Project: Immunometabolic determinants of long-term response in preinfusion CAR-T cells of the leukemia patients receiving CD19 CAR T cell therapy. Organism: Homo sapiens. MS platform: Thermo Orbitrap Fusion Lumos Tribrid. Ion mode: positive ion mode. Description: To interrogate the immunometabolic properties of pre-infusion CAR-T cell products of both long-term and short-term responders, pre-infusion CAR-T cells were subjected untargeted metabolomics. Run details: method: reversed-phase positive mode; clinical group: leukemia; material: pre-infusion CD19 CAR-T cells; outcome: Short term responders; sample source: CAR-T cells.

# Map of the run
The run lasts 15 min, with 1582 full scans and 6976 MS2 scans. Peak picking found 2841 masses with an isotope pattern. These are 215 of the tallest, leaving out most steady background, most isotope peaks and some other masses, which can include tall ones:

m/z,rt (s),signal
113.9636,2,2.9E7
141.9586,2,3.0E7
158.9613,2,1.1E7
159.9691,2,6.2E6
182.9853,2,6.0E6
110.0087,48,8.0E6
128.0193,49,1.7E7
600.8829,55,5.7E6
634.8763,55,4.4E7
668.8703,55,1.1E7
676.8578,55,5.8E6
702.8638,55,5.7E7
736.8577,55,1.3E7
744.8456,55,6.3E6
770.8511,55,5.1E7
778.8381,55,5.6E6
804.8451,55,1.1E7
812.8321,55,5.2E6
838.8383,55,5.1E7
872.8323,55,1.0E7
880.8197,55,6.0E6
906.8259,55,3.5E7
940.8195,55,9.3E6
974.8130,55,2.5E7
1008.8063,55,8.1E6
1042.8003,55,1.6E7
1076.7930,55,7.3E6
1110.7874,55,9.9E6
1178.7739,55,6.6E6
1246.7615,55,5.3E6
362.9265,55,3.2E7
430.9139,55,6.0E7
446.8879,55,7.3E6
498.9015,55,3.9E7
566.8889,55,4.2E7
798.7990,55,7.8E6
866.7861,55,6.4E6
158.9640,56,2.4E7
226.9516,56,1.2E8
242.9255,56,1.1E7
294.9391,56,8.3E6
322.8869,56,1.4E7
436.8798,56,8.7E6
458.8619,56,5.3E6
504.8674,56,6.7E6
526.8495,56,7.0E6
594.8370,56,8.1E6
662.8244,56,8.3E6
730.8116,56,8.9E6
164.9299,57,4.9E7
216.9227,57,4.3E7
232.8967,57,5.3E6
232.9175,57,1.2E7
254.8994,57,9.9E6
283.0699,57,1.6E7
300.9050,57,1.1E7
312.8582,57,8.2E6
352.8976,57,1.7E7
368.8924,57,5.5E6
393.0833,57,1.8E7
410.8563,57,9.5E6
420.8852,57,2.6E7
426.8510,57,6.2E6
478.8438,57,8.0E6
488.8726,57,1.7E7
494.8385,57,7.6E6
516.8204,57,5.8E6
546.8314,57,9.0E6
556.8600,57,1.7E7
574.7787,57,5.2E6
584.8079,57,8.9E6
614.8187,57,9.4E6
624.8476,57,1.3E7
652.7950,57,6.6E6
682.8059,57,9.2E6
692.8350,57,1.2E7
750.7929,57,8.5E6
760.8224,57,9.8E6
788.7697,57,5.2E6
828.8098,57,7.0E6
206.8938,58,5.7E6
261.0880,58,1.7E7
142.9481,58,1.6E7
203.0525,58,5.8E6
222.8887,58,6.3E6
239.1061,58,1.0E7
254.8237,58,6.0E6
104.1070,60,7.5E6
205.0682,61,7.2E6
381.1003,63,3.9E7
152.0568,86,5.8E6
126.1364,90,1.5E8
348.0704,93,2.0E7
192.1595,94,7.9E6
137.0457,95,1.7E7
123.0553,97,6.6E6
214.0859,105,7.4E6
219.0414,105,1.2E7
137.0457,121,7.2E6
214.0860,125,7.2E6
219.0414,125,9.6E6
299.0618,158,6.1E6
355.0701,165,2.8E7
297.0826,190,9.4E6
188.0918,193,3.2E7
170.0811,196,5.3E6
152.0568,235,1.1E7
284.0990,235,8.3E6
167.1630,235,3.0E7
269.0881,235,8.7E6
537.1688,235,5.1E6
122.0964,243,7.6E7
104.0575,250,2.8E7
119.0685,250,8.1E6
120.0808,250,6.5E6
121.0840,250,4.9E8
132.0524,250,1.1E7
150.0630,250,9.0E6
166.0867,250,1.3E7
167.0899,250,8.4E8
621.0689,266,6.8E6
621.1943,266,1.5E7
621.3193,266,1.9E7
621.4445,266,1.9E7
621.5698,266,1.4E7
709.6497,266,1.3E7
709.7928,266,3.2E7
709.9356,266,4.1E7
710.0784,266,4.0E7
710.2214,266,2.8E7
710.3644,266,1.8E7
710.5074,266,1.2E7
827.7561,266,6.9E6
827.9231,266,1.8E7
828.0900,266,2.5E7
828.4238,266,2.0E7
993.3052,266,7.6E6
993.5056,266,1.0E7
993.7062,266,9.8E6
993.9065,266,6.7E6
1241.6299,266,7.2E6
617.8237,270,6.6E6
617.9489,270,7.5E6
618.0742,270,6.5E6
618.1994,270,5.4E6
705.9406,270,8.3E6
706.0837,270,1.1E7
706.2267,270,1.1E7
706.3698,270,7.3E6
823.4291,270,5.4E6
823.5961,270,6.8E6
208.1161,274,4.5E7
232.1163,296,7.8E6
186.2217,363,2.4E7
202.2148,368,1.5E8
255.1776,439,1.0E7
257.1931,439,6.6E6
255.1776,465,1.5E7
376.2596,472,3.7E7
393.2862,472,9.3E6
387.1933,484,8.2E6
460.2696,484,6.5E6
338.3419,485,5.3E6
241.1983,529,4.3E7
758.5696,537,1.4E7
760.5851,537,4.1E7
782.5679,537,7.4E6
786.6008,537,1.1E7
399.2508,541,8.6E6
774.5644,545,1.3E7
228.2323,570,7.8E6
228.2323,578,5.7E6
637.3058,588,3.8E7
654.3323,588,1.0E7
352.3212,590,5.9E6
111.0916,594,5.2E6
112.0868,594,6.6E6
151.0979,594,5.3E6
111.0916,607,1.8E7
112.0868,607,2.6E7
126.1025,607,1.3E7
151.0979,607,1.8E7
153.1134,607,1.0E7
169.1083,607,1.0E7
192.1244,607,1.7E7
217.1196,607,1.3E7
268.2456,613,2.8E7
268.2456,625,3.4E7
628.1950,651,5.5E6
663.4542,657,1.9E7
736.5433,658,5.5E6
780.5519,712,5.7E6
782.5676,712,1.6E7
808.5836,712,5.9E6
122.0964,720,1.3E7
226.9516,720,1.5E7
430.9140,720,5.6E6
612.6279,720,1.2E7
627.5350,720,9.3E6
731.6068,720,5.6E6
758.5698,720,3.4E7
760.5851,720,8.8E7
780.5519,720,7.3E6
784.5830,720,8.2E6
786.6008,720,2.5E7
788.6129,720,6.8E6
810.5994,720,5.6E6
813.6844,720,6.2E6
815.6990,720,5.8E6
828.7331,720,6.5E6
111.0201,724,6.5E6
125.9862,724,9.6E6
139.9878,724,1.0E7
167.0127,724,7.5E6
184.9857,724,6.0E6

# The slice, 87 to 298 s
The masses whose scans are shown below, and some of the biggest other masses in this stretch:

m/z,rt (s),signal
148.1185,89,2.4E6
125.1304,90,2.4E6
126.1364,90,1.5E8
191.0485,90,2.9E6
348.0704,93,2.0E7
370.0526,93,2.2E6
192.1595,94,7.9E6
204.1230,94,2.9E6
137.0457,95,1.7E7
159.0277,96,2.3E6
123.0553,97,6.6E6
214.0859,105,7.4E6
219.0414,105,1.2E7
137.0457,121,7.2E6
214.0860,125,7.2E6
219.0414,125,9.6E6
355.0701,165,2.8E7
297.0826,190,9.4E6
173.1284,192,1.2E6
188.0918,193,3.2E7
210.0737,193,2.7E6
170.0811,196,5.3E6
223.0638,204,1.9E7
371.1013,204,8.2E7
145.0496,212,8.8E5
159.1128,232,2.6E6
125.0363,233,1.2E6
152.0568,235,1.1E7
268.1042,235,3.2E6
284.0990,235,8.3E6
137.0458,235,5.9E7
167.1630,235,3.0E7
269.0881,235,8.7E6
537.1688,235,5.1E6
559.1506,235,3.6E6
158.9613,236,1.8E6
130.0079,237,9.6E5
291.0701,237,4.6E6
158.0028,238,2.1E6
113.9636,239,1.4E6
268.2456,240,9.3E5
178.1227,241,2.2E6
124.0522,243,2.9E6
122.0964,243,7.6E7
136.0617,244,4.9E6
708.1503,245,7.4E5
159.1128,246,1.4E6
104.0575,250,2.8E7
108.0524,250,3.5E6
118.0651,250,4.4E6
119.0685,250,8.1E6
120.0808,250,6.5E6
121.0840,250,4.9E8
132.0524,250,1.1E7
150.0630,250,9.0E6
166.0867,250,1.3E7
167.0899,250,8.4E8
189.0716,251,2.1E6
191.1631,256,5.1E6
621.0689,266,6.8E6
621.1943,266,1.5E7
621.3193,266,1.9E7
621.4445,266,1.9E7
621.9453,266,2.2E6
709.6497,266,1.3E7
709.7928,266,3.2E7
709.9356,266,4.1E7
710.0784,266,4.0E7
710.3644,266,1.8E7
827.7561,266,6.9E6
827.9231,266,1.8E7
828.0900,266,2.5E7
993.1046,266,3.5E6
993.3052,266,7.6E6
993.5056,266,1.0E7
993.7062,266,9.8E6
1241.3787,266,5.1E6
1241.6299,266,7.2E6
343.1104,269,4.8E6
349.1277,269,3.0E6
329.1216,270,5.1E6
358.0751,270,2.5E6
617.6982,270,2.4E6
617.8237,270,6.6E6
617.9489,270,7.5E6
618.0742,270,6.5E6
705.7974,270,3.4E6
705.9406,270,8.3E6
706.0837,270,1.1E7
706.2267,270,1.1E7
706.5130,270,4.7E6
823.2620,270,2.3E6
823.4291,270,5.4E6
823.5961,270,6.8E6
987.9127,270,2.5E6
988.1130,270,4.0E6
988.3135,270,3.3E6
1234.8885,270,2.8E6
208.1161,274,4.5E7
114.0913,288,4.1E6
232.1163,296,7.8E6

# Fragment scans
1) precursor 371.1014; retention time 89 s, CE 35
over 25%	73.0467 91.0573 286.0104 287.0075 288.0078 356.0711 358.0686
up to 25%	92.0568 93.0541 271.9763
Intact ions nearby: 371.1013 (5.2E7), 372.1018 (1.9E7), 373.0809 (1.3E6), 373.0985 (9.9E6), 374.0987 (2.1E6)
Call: Likely metal adduct ion. Confidence 0.50.

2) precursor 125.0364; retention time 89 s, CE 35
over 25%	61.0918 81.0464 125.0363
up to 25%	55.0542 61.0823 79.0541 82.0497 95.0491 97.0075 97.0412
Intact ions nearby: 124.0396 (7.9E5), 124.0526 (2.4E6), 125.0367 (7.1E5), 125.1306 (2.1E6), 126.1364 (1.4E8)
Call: Neutral losses: CO2 to 81.0464. The spectrum may be mixed.

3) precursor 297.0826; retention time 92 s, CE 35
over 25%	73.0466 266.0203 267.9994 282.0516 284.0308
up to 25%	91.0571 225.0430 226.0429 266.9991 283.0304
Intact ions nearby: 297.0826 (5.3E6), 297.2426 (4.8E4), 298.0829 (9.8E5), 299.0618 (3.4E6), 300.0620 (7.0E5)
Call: Likely metal adduct ion. Confidence 0.81.

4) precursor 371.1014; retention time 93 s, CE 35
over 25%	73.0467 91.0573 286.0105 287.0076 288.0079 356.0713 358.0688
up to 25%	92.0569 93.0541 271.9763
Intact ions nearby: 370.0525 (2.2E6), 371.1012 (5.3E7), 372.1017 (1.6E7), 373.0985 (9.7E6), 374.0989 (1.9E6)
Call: Likely metal adduct ion. Confidence 0.50.

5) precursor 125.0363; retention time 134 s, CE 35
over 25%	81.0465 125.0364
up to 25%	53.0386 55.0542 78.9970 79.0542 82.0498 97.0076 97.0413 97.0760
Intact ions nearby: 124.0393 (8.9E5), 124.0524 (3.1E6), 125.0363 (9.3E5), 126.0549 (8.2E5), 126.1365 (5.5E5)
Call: Neutral losses: CO to 97.0413, CO2 to 81.0465. Low-mass fragments fit 53.0386 C4H5+. The spectrum may be mixed.

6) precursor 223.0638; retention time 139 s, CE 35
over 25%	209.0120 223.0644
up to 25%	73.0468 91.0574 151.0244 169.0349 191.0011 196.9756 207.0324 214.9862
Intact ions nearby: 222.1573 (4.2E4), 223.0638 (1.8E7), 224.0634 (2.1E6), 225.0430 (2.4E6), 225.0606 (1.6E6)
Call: Likely metal adduct ion. Confidence 0.55.

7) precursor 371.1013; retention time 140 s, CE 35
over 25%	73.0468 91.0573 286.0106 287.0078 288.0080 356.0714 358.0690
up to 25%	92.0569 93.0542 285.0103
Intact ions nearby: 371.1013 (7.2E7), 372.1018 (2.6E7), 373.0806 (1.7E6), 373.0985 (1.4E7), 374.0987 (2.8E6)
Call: Likely metal adduct ion. Confidence 0.50.

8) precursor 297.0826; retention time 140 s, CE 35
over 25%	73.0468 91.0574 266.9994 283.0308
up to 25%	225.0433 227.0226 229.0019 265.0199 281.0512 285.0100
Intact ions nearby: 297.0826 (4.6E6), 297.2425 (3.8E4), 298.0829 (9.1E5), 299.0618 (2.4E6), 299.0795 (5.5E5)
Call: Likely siloxane background ion. Confidence 0.95.

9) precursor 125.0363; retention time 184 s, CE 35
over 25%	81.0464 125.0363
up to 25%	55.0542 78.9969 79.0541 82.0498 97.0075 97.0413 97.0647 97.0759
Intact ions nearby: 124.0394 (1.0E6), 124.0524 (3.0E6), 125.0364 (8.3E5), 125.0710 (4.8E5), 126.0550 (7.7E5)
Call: Tentative composition C8H6Na+. This ion alone may not settle the call. The spectrum may be mixed.

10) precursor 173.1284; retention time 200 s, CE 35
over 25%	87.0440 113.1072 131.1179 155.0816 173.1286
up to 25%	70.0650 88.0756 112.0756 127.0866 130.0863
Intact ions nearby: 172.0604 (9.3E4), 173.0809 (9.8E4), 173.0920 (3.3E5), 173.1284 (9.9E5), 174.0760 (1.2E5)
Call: Neutral losses: C2H2O to 131.1179, C2H6O to 127.0866, C2H4O2 to 113.1072. C8H17N2O2+; most likely C8H16N2O2 as [M+H]+. No structure assigned. Confidence 0.83.
Structure candidates for C8H16N2O2 [M+H]+, most likely first: 2-piperazin-1-ylethyl acetate, CC(=O)OCCN1CCNCC1, p=22% | 1-[4-(2-hydroxyethyl)piperazin-1-yl]ethanone, CC(=O)N1CCN(CCO)CC1, p=6% | none of these, p=72%

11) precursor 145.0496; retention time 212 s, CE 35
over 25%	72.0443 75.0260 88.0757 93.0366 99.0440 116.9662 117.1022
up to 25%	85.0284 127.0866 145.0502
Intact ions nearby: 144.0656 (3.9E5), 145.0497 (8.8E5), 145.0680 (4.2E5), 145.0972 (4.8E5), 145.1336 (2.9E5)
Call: Neutral losses: CH2O2 to 99.0440. Low-mass fragments fit 99.0440 C5H7O2+, 85.0284 C4H5O2+, 72.0443 C3H6NO+. The spectrum may be mixed.

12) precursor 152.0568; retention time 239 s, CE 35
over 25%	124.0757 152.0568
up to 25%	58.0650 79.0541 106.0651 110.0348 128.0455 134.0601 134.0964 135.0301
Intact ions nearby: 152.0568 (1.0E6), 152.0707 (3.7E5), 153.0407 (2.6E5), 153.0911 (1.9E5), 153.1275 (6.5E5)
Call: Neutral losses: NH3 to 135.0301. Composition C5H6N5O+; not identified further.

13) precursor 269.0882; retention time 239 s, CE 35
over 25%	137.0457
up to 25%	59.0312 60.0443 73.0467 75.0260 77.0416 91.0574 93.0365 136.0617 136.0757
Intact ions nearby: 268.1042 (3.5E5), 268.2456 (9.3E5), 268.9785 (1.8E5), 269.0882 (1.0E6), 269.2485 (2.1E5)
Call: Neutral losses: C5H8O4 to 137.0457. Tentatively Inosine, O=c1nc[nH]c2c1ncn2C1OC(CO)C(O)C1O (C10H12N4O5, [M+H]+). Confidence 0.63.
Structure candidates for C10H12N4O5 [M+H]+, most likely first: Inosine, O=c1nc[nH]c2c1ncn2C1OC(CO)C(O)C1O, p=63% | Allopurinol riboside, OCC1OC(n2ncc3c(O)ncnc32)C(O)C1O, p=9% | none of these, p=28%

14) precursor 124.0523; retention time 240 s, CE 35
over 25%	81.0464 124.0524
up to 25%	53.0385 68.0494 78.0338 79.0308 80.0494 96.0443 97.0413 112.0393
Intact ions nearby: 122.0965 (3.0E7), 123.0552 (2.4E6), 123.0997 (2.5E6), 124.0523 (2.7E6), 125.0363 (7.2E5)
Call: Neutral losses: HCN to 97.0413, HNCO to 81.0464. Low-mass fragments fit 96.0443 C5H6NO+, 80.0494 C5H6N+, 53.0385 C4H5+.

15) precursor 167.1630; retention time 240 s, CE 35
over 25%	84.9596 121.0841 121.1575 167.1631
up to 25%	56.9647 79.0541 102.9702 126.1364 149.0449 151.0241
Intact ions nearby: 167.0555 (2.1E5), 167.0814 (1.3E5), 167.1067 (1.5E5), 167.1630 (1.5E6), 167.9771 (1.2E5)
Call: Neutral losses: CH2O2 to 121.1575.

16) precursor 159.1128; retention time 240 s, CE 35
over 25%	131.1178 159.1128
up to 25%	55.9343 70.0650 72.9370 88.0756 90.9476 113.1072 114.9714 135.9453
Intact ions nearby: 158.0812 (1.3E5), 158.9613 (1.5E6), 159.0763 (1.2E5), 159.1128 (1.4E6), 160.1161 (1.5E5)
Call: Neutral losses: CO to 131.1178. [M+H]+ of C7H14N2O2; a weak lead is 4-(2-hydroxyethyl)piperazine-1-carbaldehyde, O=CN1CCN(CCO)CC1 or something close to it. Confidence 0.52. The spectrum may be mixed.
Structure candidates for C7H14N2O2 [M+H]+, most likely first: 4-(2-hydroxyethyl)piperazine-1-carbaldehyde, O=CN1CCN(CCO)CC1, p=42% | 2-(2-hydroxyethyl)piperazine-1-carbaldehyde, O=CN1CCNCC1CCO, p=3% | none of these, p=55%

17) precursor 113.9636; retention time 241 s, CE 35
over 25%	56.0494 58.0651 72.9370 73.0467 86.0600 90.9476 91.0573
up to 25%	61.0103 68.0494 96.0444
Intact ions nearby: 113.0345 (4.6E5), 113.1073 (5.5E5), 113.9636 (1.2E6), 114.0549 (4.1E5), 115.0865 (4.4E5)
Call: No annotation.

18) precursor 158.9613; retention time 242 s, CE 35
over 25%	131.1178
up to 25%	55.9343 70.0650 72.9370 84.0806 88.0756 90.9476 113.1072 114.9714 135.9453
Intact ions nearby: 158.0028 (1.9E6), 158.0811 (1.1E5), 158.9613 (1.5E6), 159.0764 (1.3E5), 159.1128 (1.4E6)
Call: Likely salt cluster ion. Confidence 0.97. The spectrum may be mixed.

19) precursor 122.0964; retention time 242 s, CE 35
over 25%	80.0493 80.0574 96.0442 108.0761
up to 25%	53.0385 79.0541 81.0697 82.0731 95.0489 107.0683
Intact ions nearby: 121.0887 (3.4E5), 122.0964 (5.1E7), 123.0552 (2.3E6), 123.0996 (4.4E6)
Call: Neutral losses: C3H6 to 80.0493. Composition C8H12N+; not identified further.

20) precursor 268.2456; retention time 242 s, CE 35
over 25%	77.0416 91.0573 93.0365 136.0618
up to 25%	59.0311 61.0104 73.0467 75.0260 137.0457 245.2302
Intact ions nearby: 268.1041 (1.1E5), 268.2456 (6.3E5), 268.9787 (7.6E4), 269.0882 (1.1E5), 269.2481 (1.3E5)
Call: Unassigned.

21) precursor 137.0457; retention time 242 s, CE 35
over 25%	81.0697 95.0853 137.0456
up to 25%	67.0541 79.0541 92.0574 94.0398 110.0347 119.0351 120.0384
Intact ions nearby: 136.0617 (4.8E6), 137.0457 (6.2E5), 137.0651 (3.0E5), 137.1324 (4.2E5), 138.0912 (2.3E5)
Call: Neutral losses: H2O to 119.0351, HCN to 110.0347. Likely Hypoxanthine, Oc1ncnc2nc[nH]c12 (C5H4N4O, [M+H]+). The spectrum may be mixed.

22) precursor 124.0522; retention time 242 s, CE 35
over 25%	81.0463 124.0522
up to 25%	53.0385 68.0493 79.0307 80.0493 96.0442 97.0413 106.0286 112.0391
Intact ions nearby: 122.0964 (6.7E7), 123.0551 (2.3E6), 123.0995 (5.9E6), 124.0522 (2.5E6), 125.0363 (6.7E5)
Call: Neutral losses: HCN to 97.0413, HNCO to 81.0463. Low-mass fragments fit 96.0442 C5H6NO+, 80.0493 C5H6N+, 53.0385 C4H5+.

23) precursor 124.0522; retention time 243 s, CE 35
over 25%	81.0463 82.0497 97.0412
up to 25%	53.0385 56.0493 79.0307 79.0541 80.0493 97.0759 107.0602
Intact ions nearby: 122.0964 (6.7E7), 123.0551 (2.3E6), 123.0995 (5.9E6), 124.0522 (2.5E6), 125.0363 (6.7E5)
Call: Neutral losses: HCN to 97.0412, HNCO to 81.0463, CH3NO to 79.0307. Low-mass fragments fit 80.0493 C5H6N+, 79.0541 C6H7+, 56.0493 C3H6N+, 53.0385 C4H5+.

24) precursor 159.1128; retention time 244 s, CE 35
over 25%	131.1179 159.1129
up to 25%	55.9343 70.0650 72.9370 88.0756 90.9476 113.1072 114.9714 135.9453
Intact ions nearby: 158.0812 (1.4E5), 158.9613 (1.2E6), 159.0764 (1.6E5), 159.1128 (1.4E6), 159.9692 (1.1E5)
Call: Neutral losses: CO to 131.1179. [M+H]+ of C7H14N2O2; a weak lead is 4-(2-hydroxyethyl)piperazine-1-carbaldehyde, O=CN1CCN(CCO)CC1 or something close to it. Confidence 0.52. The spectrum may be mixed.
Structure candidates for C7H14N2O2 [M+H]+, most likely first: 4-(2-hydroxyethyl)piperazine-1-carbaldehyde, O=CN1CCN(CCO)CC1, p=42% | 2-(2-hydroxyethyl)piperazine-1-carbaldehyde, O=CN1CCNCC1CCO, p=3% | none of these, p=55%

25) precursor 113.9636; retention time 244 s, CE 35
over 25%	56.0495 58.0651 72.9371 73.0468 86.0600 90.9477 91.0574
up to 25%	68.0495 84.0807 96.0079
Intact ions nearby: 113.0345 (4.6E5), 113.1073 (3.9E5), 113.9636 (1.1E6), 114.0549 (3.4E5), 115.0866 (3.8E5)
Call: No confident match or formula.

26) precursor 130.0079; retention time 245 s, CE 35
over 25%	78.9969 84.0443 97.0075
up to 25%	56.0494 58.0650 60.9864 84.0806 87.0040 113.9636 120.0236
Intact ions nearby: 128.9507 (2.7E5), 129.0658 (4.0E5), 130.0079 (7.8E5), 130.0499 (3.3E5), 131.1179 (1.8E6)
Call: Likely aluminium adduct ion: AlC3H5NO3+. Confidence 0.52.

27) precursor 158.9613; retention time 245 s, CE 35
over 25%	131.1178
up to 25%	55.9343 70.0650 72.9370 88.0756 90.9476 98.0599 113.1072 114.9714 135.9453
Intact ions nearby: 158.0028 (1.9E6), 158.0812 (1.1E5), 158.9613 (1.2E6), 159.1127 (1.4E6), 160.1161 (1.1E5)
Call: Likely salt cluster ion. Confidence 0.97. The spectrum may be mixed.

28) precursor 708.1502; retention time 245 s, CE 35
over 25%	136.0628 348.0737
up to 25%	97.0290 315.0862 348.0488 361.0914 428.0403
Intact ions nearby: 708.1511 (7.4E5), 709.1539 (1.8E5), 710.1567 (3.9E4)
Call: Tentative formulas, best first: C22H35N3O21P+, score 0.30.

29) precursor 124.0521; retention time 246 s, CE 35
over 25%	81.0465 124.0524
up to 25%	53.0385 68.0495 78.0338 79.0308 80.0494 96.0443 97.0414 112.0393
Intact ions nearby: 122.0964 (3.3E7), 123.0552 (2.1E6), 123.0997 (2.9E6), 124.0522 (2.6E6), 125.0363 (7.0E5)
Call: Neutral losses: HCN to 97.0414, HNCO to 81.0465. Low-mass fragments fit 96.0443 C5H6NO+, 80.0494 C5H6N+, 53.0385 C4H5+. Tentative formulas, best first: C3H11NO2P+, score 0.17.

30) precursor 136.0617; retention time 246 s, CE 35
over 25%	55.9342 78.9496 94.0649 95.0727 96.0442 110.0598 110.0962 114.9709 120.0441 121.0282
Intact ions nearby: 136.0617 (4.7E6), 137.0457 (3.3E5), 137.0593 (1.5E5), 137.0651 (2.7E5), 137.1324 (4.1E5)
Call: Composition C5H6N5+; not identified further. This scan alone may not settle the call. Some main peaks are unassigned, so the spectrum may be mixed.

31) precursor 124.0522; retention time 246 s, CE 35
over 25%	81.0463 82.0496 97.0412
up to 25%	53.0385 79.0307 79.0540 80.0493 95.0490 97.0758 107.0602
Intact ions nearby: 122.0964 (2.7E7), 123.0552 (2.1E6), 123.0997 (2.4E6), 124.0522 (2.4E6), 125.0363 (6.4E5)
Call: Neutral losses: HCN to 97.0412, HNCO to 81.0463, CH3NO to 79.0307. Low-mass fragments fit 95.0490 C6H7O+, 80.0493 C5H6N+, 79.0540 C6H7+, 53.0385 C4H5+.

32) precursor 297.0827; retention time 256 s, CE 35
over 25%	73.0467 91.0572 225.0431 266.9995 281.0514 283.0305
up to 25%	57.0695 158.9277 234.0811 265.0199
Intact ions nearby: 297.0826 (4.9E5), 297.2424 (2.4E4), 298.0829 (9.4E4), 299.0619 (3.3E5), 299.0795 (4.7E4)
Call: Likely iron adduct ion: FeC10H25O4S+. Confidence 0.68.

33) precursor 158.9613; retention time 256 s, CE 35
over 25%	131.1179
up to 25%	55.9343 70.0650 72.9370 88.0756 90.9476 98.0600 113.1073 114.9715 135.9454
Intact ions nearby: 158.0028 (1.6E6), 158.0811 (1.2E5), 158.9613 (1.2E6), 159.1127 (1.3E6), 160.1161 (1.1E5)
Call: Likely salt cluster ion. This scan alone may not settle the call. Confidence 0.95. The spectrum may be mixed.

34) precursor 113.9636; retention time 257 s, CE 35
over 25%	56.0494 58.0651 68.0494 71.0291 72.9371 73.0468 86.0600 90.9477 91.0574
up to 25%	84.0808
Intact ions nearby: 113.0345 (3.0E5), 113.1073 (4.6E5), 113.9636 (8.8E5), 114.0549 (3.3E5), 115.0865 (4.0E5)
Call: Unknown.

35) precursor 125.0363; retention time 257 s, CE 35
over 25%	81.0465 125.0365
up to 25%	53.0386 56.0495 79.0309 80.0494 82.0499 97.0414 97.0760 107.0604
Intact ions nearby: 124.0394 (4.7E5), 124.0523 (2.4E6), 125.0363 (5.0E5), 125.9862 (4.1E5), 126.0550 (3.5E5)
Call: Tentative composition C8H6Na+. This ion alone may not settle the call. The spectrum may be mixed.

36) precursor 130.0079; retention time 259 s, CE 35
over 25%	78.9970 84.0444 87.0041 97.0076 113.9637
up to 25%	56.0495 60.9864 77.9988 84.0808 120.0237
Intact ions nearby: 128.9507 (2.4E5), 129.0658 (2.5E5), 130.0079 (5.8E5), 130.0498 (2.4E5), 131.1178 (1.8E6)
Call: Unassigned.

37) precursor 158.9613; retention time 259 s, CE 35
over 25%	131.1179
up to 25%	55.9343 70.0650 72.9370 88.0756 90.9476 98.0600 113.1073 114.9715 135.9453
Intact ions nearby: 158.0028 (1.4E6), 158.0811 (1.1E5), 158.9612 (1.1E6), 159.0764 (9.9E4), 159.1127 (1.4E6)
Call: Likely salt cluster ion. This scan alone may not settle the call. Confidence 0.95. The spectrum may be mixed.

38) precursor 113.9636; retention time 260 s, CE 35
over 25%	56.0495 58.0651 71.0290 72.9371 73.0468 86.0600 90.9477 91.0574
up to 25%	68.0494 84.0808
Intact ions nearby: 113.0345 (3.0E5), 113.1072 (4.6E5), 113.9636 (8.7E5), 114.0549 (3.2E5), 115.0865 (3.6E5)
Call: Unassigned.

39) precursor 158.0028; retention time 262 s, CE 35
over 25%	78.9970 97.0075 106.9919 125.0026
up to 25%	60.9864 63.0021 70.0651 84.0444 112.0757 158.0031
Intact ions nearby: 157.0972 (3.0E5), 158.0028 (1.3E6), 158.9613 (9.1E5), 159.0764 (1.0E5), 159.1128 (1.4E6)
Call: No annotation.

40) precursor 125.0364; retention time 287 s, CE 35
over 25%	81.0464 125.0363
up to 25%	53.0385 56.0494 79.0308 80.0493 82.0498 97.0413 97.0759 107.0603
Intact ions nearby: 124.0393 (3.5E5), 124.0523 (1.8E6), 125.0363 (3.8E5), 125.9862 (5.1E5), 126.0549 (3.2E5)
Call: Neutral losses: CO to 97.0413, CO2 to 81.0464. Low-mass fragments fit 53.0385 C4H5+. The spectrum may be mixed.

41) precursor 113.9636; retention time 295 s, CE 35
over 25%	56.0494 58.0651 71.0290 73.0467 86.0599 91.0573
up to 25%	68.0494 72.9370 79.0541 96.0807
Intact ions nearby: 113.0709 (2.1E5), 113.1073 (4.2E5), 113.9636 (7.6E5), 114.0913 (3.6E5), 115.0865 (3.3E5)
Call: Not annotated. The spectrum may be mixed.

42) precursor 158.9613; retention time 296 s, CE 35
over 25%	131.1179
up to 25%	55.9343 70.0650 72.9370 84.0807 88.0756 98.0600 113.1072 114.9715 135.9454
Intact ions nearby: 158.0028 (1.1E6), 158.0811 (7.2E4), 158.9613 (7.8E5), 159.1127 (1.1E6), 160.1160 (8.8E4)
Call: Likely salt cluster ion. This scan alone may not settle the call. Confidence 0.95. The spectrum may be mixed.

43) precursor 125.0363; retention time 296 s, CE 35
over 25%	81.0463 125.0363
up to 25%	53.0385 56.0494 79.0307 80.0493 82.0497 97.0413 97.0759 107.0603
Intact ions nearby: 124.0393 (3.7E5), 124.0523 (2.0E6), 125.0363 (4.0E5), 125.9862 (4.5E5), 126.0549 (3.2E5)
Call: Neutral losses: CO to 97.0413, CO2 to 81.0463. Low-mass fragments fit 53.0385 C4H5+. The spectrum may be mixed.

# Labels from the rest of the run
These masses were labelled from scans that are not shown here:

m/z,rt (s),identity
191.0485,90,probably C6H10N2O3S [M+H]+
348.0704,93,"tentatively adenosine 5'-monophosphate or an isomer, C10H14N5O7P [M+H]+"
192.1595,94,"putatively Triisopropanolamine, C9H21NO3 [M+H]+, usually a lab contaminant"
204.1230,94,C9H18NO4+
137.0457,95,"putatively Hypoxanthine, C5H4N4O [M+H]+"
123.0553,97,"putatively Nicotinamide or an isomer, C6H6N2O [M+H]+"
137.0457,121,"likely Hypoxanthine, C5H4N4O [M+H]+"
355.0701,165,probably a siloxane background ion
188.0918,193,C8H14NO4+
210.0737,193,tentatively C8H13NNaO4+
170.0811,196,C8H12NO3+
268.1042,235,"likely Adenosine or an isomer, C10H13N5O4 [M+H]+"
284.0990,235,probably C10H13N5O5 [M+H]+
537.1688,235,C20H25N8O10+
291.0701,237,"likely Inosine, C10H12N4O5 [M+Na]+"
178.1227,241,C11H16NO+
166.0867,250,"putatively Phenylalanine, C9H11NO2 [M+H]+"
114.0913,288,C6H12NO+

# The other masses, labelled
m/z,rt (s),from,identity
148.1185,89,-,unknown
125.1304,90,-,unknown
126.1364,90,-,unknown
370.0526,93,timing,probably [M+Na]+ of the molecule that gives 348.0704 (tentatively adenosine 5'-monophosphate or an isomer)
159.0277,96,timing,probably [M+Na]+ of the molecule that gives 137.0457 (putatively Hypoxanthine)
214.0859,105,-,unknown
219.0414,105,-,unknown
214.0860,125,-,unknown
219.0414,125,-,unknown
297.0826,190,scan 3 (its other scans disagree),probably a metal adduct ion
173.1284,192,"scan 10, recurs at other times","probably C8H16N2O2 [M+H]+ (perhaps background, or a peak's tail)"
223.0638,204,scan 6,probably a metal adduct ion
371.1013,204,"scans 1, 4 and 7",probably a metal adduct ion
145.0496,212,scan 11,unknown
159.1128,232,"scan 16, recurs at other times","tentatively 4-(2-hydroxyethyl)piperazine-1-carbaldehyde or an isomer, C7H14N2O2 [M+H]+ (the spectrum may be mixed), usually a lab contaminant (perhaps background, or a peak's tail)"
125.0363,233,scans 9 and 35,tentatively C8H6Na+ (the spectrum may be mixed)
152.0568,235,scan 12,probably C5H6N5O+
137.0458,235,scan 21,"likely Hypoxanthine, C5H4N4O [M+H]+ (the spectrum may be mixed)"
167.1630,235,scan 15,unknown
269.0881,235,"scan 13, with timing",probably [M+H]+ of the molecule that gives 291.0701 (likely Inosine)
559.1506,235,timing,probably [2M+Na]+ of the molecule that gives 291.0701 (likely Inosine)
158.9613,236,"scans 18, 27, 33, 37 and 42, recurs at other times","probably a salt cluster ion (perhaps background, or a peak's tail)"
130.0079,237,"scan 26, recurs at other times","probably an aluminium adduct ion (perhaps background, or a peak's tail)"
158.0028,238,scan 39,unknown
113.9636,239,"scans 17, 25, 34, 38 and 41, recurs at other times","unknown (perhaps background, or a peak's tail)"
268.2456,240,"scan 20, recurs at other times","unknown (perhaps background, or a peak's tail)"
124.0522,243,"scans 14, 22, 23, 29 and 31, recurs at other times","unknown (perhaps background, or a peak's tail)"
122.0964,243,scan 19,probably C8H12N+
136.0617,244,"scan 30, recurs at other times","probably C5H6N5+ (the spectrum may be mixed) (perhaps background, or a peak's tail)"
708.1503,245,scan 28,unknown
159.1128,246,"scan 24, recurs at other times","tentatively 4-(2-hydroxyethyl)piperazine-1-carbaldehyde or an isomer, C7H14N2O2 [M+H]+ (the spectrum may be mixed), usually a lab contaminant (perhaps background, or a peak's tail)"
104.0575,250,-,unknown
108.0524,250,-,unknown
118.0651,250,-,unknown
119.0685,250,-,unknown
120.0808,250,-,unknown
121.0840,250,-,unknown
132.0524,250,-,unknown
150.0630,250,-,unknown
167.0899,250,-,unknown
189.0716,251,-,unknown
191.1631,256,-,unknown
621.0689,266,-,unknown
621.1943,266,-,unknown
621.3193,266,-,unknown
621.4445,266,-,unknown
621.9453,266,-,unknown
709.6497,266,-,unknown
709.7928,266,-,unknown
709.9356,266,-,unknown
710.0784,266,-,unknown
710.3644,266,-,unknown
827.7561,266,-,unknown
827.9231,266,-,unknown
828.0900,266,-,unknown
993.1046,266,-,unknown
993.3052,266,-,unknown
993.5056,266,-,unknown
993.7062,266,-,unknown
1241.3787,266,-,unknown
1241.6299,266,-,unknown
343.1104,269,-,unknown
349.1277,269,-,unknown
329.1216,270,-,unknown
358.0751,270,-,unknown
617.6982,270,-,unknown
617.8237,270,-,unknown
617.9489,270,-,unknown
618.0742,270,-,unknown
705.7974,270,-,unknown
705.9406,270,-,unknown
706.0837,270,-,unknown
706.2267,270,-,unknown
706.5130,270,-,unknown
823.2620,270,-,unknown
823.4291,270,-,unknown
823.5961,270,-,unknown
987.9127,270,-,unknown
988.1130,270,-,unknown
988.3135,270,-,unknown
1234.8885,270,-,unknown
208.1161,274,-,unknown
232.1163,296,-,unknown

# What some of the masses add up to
- At 93 s, 2 masses probably come from one molecule, tentatively adenosine 5'-monophosphate or an isomer (C10H14N5O7P): 348.0704 [M+H]+ and 370.0526 [M+Na]+.
- At 95 s, 2 masses probably come from one molecule, putatively Hypoxanthine (C5H4N4O): 137.0457 [M+H]+ and 159.0277 [M+Na]+.
- At 237 s, 3 masses probably come from one molecule, likely Inosine (C10H12N4O5): 291.0701 [M+Na]+, 269.0881 [M+H]+ and 559.1506 [2M+Na]+.